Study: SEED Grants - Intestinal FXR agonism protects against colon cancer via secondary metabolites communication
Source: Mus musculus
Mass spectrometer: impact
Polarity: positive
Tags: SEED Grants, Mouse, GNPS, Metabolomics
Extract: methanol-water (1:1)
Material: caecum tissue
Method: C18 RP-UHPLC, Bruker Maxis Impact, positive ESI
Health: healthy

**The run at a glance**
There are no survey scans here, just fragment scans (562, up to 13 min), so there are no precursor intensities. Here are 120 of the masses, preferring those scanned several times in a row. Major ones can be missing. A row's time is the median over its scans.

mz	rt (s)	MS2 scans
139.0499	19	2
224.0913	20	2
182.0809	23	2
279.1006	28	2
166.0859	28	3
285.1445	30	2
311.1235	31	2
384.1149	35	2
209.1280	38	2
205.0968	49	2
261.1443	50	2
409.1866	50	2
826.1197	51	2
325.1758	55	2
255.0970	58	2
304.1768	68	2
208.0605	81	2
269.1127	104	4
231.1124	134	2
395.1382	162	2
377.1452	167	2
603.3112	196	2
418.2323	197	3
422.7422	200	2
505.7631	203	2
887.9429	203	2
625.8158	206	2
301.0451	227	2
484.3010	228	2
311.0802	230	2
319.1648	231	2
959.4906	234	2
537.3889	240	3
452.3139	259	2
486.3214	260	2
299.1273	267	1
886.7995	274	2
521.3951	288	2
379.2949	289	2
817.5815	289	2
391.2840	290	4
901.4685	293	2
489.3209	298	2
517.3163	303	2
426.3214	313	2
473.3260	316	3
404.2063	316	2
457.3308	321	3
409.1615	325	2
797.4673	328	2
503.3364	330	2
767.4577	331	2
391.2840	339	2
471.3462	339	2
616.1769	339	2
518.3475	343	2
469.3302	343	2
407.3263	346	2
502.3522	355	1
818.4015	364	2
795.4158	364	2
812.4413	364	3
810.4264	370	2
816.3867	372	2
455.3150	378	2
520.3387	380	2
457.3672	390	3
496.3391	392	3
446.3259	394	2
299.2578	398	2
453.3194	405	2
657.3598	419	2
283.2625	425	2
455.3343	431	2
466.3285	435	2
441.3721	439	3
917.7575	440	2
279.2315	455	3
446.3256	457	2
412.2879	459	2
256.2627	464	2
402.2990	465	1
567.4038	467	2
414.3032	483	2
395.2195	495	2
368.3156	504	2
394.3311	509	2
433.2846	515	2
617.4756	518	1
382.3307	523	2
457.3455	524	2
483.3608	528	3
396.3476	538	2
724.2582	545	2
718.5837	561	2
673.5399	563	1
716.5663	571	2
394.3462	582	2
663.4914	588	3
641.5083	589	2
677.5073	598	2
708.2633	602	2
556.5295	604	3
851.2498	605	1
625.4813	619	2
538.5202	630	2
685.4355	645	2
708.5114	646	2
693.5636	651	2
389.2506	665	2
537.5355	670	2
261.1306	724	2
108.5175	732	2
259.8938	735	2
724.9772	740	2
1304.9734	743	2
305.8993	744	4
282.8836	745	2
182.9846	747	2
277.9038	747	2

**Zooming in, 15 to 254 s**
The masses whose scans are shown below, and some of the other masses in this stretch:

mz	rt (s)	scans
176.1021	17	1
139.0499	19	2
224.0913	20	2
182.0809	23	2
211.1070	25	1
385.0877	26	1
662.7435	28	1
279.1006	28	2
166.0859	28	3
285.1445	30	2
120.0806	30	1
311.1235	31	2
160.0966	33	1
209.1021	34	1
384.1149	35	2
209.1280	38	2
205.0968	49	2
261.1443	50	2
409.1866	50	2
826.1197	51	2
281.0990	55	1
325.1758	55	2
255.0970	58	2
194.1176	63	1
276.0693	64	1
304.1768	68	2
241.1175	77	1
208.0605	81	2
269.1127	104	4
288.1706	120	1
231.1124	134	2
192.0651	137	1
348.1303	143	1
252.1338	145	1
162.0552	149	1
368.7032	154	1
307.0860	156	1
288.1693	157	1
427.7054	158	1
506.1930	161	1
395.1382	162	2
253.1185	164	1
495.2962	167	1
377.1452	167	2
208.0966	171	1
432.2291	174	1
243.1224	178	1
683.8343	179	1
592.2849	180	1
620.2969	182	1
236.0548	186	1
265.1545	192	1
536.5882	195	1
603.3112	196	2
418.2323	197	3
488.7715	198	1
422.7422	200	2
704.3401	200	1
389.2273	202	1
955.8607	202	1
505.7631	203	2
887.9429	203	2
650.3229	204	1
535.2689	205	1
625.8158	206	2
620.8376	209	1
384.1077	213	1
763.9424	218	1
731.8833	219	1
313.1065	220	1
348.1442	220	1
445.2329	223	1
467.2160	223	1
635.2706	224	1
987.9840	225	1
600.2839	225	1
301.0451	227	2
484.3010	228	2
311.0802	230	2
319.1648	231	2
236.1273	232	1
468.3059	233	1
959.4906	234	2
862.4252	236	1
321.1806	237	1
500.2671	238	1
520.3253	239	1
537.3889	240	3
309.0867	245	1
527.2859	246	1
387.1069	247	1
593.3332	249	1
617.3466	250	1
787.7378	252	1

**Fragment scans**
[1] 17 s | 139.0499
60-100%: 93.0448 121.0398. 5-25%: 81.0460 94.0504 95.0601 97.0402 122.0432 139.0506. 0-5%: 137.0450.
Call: Putatively Urocanic acid (C6H6N2O2, [M+H]+): O=C(O)C=Cc1c[nH]cn1.
Fragment ions:
121.0398 = C6H5N2O+
97.0402 = C4H5N2O+
95.0601 = C5H7N2+
93.0448 = C5H5N2+

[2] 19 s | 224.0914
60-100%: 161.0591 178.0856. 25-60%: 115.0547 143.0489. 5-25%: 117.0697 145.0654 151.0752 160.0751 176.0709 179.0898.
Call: C11H14NO4+; most likely C11H13NO4 as [M+H]+. No structure assigned.
Candidates for C11H13NO4 [M+H]+, with the chance of each:
CC1(C(=O)O)NCCc2cc(O)c(O)cc21 (33%)
CC1NC(C(=O)O)Cc2cc(O)c(O)cc21 (17%)
something else (50%)
Fragment ions:
178.0856 = C10H12NO2+
176.0709 = C10H10NO2+
161.0591 = C10H9O2+
160.0751 = C10H10NO+
151.0752 = C9H11O2+
145.0654 = C10H9O+
143.0489 = C10H7O+
117.0697 = C9H9+
115.0547 = C9H7+

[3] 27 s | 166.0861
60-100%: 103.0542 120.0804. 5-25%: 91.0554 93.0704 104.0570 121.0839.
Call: Neutral formula C9H11NO2 ([M+H]+); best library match Phenylalanine, SMILES c1cccc(CC(N)C(=O)O)c1.
Fragment ions:
120.0804 = C8H10N+ phenylalanine immonium
103.0542 = C8H7+
93.0704 = C7H9+ (piece *Cc1ccccc1)

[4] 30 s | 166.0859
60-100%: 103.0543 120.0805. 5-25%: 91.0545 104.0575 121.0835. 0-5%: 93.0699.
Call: [M+H]+ of Phenylalanine (C9H11NO2); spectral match. NC(Cc1ccccc1)C(=O)O.
Fragment ions:
120.0805 = C8H10N+ phenylalanine immonium
103.0543 = C8H7+
93.0699 = C7H9+ (piece *Cc1ccccc1)
91.0545 = C7H7+ benzyl/tropylium

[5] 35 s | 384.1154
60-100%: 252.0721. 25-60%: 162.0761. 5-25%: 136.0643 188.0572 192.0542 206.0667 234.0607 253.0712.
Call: C14H17N5O8, seen as [M+H]+. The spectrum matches S-N6-succinyladenosine, OC1C(O)C(CO)OC1n1cnc2c(NC(CC(=O)O)C(=O)O)ncnc21 (MSI level 2).
Fragment ions:
253.0712 = C13H9N4O2+
252.0721 = C9H10N5O4+ (piece *n1cnc2c(NC(CC(=O)O)C(=O)O)ncnc21)
206.0667 = C8H8N5O2+
188.0572 = C8H6N5O+

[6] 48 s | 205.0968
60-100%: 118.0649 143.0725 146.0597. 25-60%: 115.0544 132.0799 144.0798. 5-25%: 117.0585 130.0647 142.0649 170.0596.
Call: C11H12N2O2, seen as [M+H]+. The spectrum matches Tryptophan, NC(Cc1c[nH]c2ccccc12)C(=O)O (MSI level 2).
Fragment ions:
170.0596 = C11H8NO+
146.0597 = C9H8NO+
144.0798 = C10H10N+
143.0725 = C10H9N+•
142.0649 = C10H8N+
132.0799 = C9H10N+ (piece *Cc1c[nH]c2ccccc12)
130.0647 = C9H8N+ indolylmethyl (quinolinium)
118.0649 = C8H8N+ (piece *c1c[nH]c2ccccc12)
115.0544 = C9H7+

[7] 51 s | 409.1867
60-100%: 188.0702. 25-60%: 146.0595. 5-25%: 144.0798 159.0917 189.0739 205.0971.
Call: The ion is C22H25N4O4+.
Fragment ions:
205.0971 = C11H13N2O2+
188.0702 = C11H10NO2+
159.0917 = C10H11N2+
146.0595 = C9H8NO+
144.0798 = C10H10N+

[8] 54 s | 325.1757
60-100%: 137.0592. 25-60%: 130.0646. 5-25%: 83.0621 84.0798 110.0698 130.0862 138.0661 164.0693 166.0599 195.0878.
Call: Small ions: 138.0661 C6H8N3O+, 130.0862 C6H12NO2+, 130.0646 C9H8N+. Commonly read as 130.0646 (indole methylene), though other structures fit.

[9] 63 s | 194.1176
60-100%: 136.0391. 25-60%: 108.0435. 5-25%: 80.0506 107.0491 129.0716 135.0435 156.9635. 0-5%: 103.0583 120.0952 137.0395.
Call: The ion is C11H16NO2+.
Fragment ions:
136.0391 = C7H6NO2+
135.0435 = C8H7O2+
108.0435 = C6H6NO+
107.0491 = C7H7O+

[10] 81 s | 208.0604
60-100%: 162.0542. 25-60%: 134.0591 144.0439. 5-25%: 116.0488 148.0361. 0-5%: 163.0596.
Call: C10H10NO4+; most likely C10H9NO4 as [M+H]+. No structure assigned.
Candidates for C10H9NO4 [M+H]+, with the chance of each:
2-(7-hydroxy-2-oxo-1,3-dihydroindol-3-yl)acetic acid, O=C(O)CC1C(=O)Nc2c(O)cccc21 (14%)
2-(6-hydroxy-2-oxo-1,3-dihydroindol-3-yl)acetic acid, O=C(O)CC1C(=O)Nc2cc(O)ccc21 (5%)
2-(5-hydroxy-2-oxo-1,3-dihydroindol-3-yl)acetic acid, O=C(O)CC1C(=O)Nc2ccc(O)cc21 (in silico) (3%)
something else (78%)
Fragment ions:
162.0542 = C9H8NO2+
144.0439 = C9H6NO+
134.0591 = C8H8NO+
116.0488 = C8H6N+

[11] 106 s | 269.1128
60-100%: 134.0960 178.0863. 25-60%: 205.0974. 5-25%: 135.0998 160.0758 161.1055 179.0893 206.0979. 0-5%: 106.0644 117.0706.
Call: C12H17N2O5+; most likely C12H16N2O5 as [M+H]+. No structure assigned.
Candidates for C12H16N2O5 [M+H]+, with the chance of each:
NC(CCCCn1c(C=O)ccc1C(=O)O)C(=O)O (in silico) (19%)
something else (81%)
Fragment ions:
205.0974 = C11H13N2O2+
178.0863 = C10H12NO2+
160.0758 = C10H10NO+
134.0960 = C9H12N+
117.0706 = C9H9+
106.0644 = C7H8N+

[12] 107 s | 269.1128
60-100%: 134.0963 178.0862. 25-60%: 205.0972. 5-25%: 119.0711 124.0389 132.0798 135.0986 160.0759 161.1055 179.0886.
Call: C12H17N2O5+; most likely C12H16N2O5 as [M+H]+. No structure assigned.
Candidates for C12H16N2O5 [M+H]+, with the chance of each:
NC(CCCCn1c(C=O)ccc1C(=O)O)C(=O)O (in silico) (19%)
something else (81%)
Fragment ions:
205.0972 = C11H13N2O2+
178.0862 = C10H12NO2+
160.0759 = C10H10NO+
134.0963 = C9H12N+
132.0798 = C9H10N+
124.0389 = C6H6NO2+

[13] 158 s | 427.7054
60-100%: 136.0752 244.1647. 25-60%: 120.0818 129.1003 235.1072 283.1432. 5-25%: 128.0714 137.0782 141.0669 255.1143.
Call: Small ions: 136.0752 C8H10NO+. Commonly read as 136.0752 (tyrosine immonium), though other structures fit.

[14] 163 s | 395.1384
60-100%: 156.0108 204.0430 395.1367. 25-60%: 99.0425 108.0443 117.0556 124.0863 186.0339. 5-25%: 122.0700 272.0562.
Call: C17H23N4O5S+; most likely C17H22N4O5S as [M+H]+. No structure assigned.
Candidates for C17H22N4O5S [M+H]+, with the chance of each:
Cc1cc(C)nc(NS(=O)(=O)c2ccc(NC3CC(O)C(CO)O3)cc2)n1 (in silico) (17%)
something else (83%)
Fragment ions:
395.1367 = C17H23N4O5S+ (precursor)
272.0562 = C9H12N4O4S+•
156.0108 = C6H6NO2S+
124.0863 = C6H10N3+
108.0443 = C6H6NO+

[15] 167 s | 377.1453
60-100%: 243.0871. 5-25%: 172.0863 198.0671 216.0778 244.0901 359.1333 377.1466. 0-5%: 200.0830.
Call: [M+H]+ of C17H20N4O6. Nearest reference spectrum Riboflavin, Cc1cc2nc3c(=O)[nH]c(=O)nc-3n(CC(O)C(O)C(O)CO)c2cc1C; the fit is partial, so an isomer is as likely.
Fragment ions:
377.1466 = C17H21N4O6+ (precursor)
359.1333 = C17H19N4O5+
243.0871 = C12H11N4O2+
172.0863 = C10H10N3+

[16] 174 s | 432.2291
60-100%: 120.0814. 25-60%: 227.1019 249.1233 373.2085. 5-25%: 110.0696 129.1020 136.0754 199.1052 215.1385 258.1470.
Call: Small ions: 136.0754 C8H10NO+, 129.1020 C6H13N2O+. Commonly read as 136.0754 (tyrosine immonium), though other structures fit.

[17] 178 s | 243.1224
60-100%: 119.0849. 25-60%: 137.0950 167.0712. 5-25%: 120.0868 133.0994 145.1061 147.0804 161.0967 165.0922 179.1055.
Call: C12H19O5+; most likely C12H18O5 as [M+H]+. No structure assigned.
Candidates for C12H18O5 [M+H]+, with the chance of each:
O=C(O)CCC12CCCCC1(O)OC(=O)CC2 (10%)
O=C(O)CCC1(CCC(=O)O)CCCCC1=O (5%)
3-[3-(2-carboxyethyl)-2-oxocyclohexyl]propanoic acid, O=C(O)CCC1CCCC(CCC(=O)O)C1=O (4%)
something else (81%)
Fragment ions:
179.1055 = C11H15O2+
161.0967 = C11H13O+
147.0804 = C10H11O+
137.0950 = C9H13O+
119.0849 = C9H11+

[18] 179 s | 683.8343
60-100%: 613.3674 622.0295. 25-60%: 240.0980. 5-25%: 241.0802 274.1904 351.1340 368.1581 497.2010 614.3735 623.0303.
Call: Unknown.

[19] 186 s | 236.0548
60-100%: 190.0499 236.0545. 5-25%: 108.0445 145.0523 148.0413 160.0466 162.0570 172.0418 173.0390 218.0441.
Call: C11H10NO5+; most likely C11H9NO5 as [M+H]+. No structure assigned.
Fragment ions:
236.0545 = C11H10NO5+ (precursor)
218.0441 = C11H8NO4+
190.0499 = C10H8NO3+
108.0445 = C6H6NO+

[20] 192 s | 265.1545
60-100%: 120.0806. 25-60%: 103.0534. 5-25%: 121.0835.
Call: [M+H]+ of C14H20N2O3; probably Phenylalanylvaline, CC(C)C(NC(=O)C(N)Cc1ccccc1)C(=O)O or a near isomer. Class: Carboxylic acids and derivatives.
Candidates for C14H20N2O3 [M+H]+, with the chance of each:
Phenylalanylvaline, CC(C)C(NC(=O)C(N)Cc1ccccc1)C(=O)O (49%)
something else (51%)
Fragment ions:
120.0806 = C8H10N+
103.0534 = C8H7+

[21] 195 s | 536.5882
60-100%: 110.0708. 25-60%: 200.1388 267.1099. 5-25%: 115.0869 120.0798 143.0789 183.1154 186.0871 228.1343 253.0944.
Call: Small ions: 110.0708 C5H8N3+. Commonly read as 110.0708 (histidine immonium), though other structures fit.

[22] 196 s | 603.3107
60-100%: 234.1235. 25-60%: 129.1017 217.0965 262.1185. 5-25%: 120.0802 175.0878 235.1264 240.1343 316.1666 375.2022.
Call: Small ions: 129.1017 C6H13N2O+, 120.0802 C8H10N+. Commonly read as 120.0802 (phenylalanine immonium), though other structures fit.

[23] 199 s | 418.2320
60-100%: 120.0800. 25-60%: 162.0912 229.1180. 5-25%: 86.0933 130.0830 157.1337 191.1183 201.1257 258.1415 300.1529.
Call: Small ions: 157.1337 C8H17N2O+, 120.0800 C8H10N+. Commonly read as 120.0800 (phenylalanine immonium), though other structures fit.

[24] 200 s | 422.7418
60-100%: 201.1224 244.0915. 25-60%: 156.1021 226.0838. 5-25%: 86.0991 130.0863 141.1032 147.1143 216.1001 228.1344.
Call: Small ions: 156.1021 C8H14NO2+, 130.0863 C6H12NO2+.

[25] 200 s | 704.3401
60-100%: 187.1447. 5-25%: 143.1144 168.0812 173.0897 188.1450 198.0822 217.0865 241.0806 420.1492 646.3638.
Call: Unassigned.

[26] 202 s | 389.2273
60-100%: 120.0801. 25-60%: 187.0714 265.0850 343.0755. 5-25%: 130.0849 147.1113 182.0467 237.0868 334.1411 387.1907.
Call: Best ion formula, uncertain: C18H33N2O7+. This spectrum alone may not be enough to confirm it.

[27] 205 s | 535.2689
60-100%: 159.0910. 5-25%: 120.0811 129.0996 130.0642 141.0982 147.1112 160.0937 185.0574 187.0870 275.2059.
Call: Small ions: 159.0910 C10H11N2+, 120.0811 C8H10N+. Commonly read as 159.0910 (tryptophan immonium), 120.0811 (phenylalanine immonium), though other structures fit.

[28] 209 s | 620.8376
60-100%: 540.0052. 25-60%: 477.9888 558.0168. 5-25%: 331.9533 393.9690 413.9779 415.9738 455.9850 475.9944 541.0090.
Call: Likely inorganic or metal-containing ion.

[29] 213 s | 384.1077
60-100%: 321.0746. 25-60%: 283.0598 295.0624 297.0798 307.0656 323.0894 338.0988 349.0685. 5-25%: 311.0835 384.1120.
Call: The ion is C20H18NO7+.

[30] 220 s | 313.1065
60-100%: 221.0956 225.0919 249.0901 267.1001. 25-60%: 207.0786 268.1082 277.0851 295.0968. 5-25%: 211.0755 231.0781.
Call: C18H17O5+; most likely C18H16O5 as [M+H]+. No structure assigned.
Fragment ions:
295.0968 = C18H15O4+
277.0851 = C18H13O3+
268.1082 = C17H16O3+•
267.1001 = C17H15O3+
249.0901 = C17H13O2+
221.0956 = C16H13O+
211.0755 = C14H11O2+

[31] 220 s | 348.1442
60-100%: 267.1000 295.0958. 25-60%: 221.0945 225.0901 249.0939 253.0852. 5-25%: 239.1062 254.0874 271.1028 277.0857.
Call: The ion is C18H22NO6+. This scan alone may not settle the call.
Fragment ions:
295.0958 = C18H15O4+
277.0857 = C18H13O3+
267.1000 = C17H15O3+
253.0852 = C16H13O3+
239.1062 = C16H15O2+
225.0901 = C15H13O2+

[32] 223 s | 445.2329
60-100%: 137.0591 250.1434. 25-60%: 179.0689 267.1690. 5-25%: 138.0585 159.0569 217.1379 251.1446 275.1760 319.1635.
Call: [M+H]+ of C24H32N2O6; a weak lead is JBIR-94, COc1cc(CCC(=O)NCCCCNC(=O)CCc2ccc(O)c(OC)c2)ccc1O or something close to it.
Candidates for C24H32N2O6 [M+H]+, with the chance of each:
JBIR-94, COc1cc(CCC(=O)NCCCCNC(=O)CCc2ccc(O)c(OC)c2)ccc1O (40%)
COc1cc(C=NCCCCN=Cc2cc(OC)c(OC)c(OC)c2)cc(OC)c1OC (3%)
something else (57%)
Fragment ions:
319.1635 = C17H23N2O4+
267.1690 = C14H23N2O3+
250.1434 = C14H20NO3+
137.0591 = C8H9O2+

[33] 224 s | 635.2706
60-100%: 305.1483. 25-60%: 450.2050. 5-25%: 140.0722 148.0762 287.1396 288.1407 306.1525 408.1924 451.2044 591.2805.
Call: C33H39N4O9+; most likely C33H38N4O9 as [M+H]+. No structure assigned. Class: Tetrapyrroles and derivatives.
Fragment ions:
591.2805 = C32H39N4O7+
451.2044 = C32H25N3+•
450.2050 = C30H28NO3+
305.1483 = C16H21N2O4+
148.0762 = C9H10NO+

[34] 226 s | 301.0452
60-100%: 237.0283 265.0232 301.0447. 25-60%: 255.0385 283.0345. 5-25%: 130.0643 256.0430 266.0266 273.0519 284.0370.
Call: C14H9N2O6+; most likely C14H8N2O6 as [M+H]+. No structure assigned.
Fragment ions:
301.0447 = C14H9N2O6+ (precursor)
255.0385 = C13H7N2O4+

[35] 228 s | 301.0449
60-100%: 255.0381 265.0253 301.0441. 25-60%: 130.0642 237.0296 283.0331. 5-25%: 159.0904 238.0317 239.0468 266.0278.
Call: Neutral losses: H2O to 283.0331, CH2O2 to 255.0381, CH2O2 + H2O to 237.0296.

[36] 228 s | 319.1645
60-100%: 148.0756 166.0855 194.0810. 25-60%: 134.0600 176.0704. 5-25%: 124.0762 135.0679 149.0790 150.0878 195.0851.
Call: C17H23N2O4+; most likely C17H22N2O4 as [M+H]+. No structure assigned.
Fragment ions:
194.0810 = C10H12NO3+
176.0704 = C10H10NO2+
166.0855 = C9H12NO2+
148.0756 = C9H10NO+
134.0600 = C8H8NO+
124.0762 = C7H10NO+

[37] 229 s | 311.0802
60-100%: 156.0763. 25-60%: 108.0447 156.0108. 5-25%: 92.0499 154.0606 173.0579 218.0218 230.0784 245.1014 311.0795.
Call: [M+H]+ of C12H14N4O4S, probably Sulfadimethoxine, COc1cc(NS(=O)(=O)c2ccc(N)cc2)nc(OC)n1.
Candidates for C12H14N4O4S [M+H]+, with the chance of each:
Sulfadimethoxine, COc1cc(NS(=O)(=O)c2ccc(N)cc2)nc(OC)n1 (78%)
sulphamoprine, COc1cc(OC)nc(NS(=O)(=O)c2ccc(N)cc2)n1 (9%)
Sulfadoxine, COc1ncnc(NS(=O)(=O)c2ccc(N)cc2)c1OC (5%)
something else (8%)
Fragment ions:
311.0795 = C12H15N4O4S+ (precursor)
230.0784 = C11H10N4O2+•
218.0218 = C6H8N3O4S+ (piece *S(=O)(=O)Nc1cc(OC)nc(OC)n1)
173.0579 = C9H7N3O+•
156.0763 = C6H10N3O2+ (piece *Nc1cc(OC)nc(OC)n1)
156.0108 = C6H6NO2S+ (piece *S(=O)(=O)c1ccc(N)cc1)
154.0606 = C6H8N3O2+ (piece *Nc1cc(OC)nc(OC)n1)
108.0447 = C6H6NO+
92.0499 = C6H6N+ (piece *c1ccc(N)cc1)

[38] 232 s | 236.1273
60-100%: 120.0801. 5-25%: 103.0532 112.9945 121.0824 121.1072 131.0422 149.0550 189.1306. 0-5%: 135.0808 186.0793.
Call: C13H18NO3+; most likely C13H17NO3 as [M+H]+. No structure assigned. This scan alone may not settle the call.
Candidates for C13H17NO3 [M+H]+, with the chance of each:
Phe-C4:0, CCCC(=O)NC(Cc1ccccc1)C(=O)O (25%)
2-(2-methylpropanoylamino)-3-phenylpropanoic acid, CC(C)C(=O)NC(Cc1ccccc1)C(=O)O (4%)
something else (71%)
Fragment ions:
135.0808 = C9H11O+
120.0801 = C8H10N+
103.0532 = C8H7+

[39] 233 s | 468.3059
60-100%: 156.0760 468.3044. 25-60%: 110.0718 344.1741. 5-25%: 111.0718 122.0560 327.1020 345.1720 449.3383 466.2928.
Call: Best ion formula, uncertain: C24H42N3O6+. Class: Carboxylic acids and derivatives.
Fragment ions:
468.3044 = C24H42N3O6+ (precursor)
156.0760 = C6H10N3O2+
110.0718 = C5H8N3+

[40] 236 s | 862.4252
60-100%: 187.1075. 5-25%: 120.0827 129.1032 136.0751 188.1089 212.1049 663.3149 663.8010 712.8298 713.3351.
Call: Small ions: 136.0751 C8H10NO+.

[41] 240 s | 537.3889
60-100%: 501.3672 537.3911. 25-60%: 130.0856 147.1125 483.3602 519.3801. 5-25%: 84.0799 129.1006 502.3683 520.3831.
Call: C30H53N2O6+; most likely C30H52N2O6 as [M+H]+. No structure assigned. Class: Steroids and steroid derivatives.
Fragment ions:
537.3911 = C30H53N2O6+ (precursor)
501.3672 = C30H49N2O4+
147.1125 = C6H15N2O2+
130.0856 = C6H12NO2+
84.0799 = C5H10N+

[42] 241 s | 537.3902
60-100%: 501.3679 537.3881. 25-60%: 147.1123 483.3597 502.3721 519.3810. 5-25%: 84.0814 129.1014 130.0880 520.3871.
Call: C30H53N2O6+; most likely C30H52N2O6 as [M+H]+. No structure assigned.
Fragment ions:
537.3881 = C30H53N2O6+ (precursor)
501.3679 = C30H49N2O4+
147.1123 = C6H15N2O2+
129.1014 = C6H13N2O+
84.0814 = C5H10N+

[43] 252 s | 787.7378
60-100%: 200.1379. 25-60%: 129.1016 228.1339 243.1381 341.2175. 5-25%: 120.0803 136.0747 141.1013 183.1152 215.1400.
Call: Small ions: 129.1016 C6H13N2O+, 120.0803 C8H10N+.

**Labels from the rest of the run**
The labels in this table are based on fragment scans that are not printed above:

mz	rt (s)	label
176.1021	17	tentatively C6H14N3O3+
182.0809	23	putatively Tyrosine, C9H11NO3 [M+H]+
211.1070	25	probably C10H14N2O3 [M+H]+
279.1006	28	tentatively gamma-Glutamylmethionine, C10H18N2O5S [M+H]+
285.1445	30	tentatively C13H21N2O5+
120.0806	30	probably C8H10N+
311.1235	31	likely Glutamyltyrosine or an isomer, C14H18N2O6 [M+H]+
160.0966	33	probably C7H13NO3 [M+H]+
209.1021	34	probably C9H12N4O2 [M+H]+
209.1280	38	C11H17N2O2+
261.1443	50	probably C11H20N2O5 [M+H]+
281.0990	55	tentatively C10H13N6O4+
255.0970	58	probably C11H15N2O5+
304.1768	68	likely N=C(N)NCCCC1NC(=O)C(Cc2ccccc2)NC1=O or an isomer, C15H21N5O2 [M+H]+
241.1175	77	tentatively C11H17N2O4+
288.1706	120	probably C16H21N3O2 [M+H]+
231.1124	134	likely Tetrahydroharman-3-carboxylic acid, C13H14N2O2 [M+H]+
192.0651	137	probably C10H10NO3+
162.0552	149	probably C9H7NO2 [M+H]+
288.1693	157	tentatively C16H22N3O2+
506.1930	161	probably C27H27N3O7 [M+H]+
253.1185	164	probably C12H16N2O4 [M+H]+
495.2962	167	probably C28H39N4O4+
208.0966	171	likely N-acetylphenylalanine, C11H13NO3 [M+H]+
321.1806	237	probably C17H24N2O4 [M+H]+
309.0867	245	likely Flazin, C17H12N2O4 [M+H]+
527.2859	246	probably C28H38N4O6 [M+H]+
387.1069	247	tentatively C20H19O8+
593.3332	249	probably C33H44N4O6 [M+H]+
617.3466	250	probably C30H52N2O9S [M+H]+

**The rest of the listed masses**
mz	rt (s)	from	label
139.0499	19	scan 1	putatively Urocanic acid, C6H6N2O2 [M+H]+
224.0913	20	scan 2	probably C11H13NO4 [M+H]+
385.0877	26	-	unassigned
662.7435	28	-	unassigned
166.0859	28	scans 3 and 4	putatively Phenylalanine, C9H11NO2 [M+H]+
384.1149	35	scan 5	putatively S-N6-succinyladenosine, C14H17N5O8 [M+H]+
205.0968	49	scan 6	putatively Tryptophan, C11H12N2O2 [M+H]+
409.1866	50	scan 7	C22H25N4O4+
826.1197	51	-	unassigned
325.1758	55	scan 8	unassigned
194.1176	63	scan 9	C11H16NO2+
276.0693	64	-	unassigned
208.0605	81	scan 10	probably C10H9NO4 [M+H]+
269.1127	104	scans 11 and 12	probably C12H16N2O5 [M+H]+
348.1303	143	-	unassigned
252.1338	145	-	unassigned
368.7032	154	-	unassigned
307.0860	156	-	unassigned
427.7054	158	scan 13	unassigned
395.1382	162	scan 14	probably C17H22N4O5S [M+H]+
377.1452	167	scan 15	tentatively Riboflavin or an isomer, C17H20N4O6 [M+H]+
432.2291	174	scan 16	unassigned
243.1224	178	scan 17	probably C12H18O5 [M+H]+
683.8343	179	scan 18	unassigned
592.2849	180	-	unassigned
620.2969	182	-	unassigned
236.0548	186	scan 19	probably C11H9NO5 [M+H]+
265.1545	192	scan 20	likely Phenylalanylvaline or an isomer, C14H20N2O3 [M+H]+
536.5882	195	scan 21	unassigned
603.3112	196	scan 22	unassigned
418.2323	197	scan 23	unassigned
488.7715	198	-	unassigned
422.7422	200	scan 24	unassigned
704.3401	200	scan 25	unassigned
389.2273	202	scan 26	tentatively C18H33N2O7+
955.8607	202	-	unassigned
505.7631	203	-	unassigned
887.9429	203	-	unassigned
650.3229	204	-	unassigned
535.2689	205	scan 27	unassigned
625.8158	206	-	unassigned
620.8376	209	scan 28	probably an inorganic or metal-containing ion
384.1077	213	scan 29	probably C20H18NO7+
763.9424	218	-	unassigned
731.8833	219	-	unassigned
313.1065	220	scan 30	probably C18H16O5 [M+H]+
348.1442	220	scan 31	probably C18H22NO6+
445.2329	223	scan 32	tentatively JBIR-94 or an isomer, C24H32N2O6 [M+H]+
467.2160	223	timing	probably [M+Na]+ of the molecule that gives 445.2329 (tentatively JBIR-94 or an isomer)
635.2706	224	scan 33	probably C33H38N4O9 [M+H]+
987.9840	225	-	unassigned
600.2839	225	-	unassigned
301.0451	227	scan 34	probably C14H8N2O6 [M+H]+
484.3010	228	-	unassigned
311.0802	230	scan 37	likely Sulfadimethoxine, C12H14N4O4S [M+H]+, often an added standard
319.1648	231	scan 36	probably C17H22N2O4 [M+H]+
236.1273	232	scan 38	probably C13H17NO3 [M+H]+
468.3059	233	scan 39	tentatively C24H42N3O6+
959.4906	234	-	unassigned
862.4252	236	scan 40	unassigned
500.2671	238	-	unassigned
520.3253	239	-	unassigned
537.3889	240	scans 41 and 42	probably C30H52N2O6 [M+H]+
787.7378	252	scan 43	unassigned

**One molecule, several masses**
- At 223 s, 2 masses probably come from one molecule, tentatively JBIR-94 or an isomer (C24H32N2O6): 445.2329 [M+H]+ and 467.2160 [M+Na]+.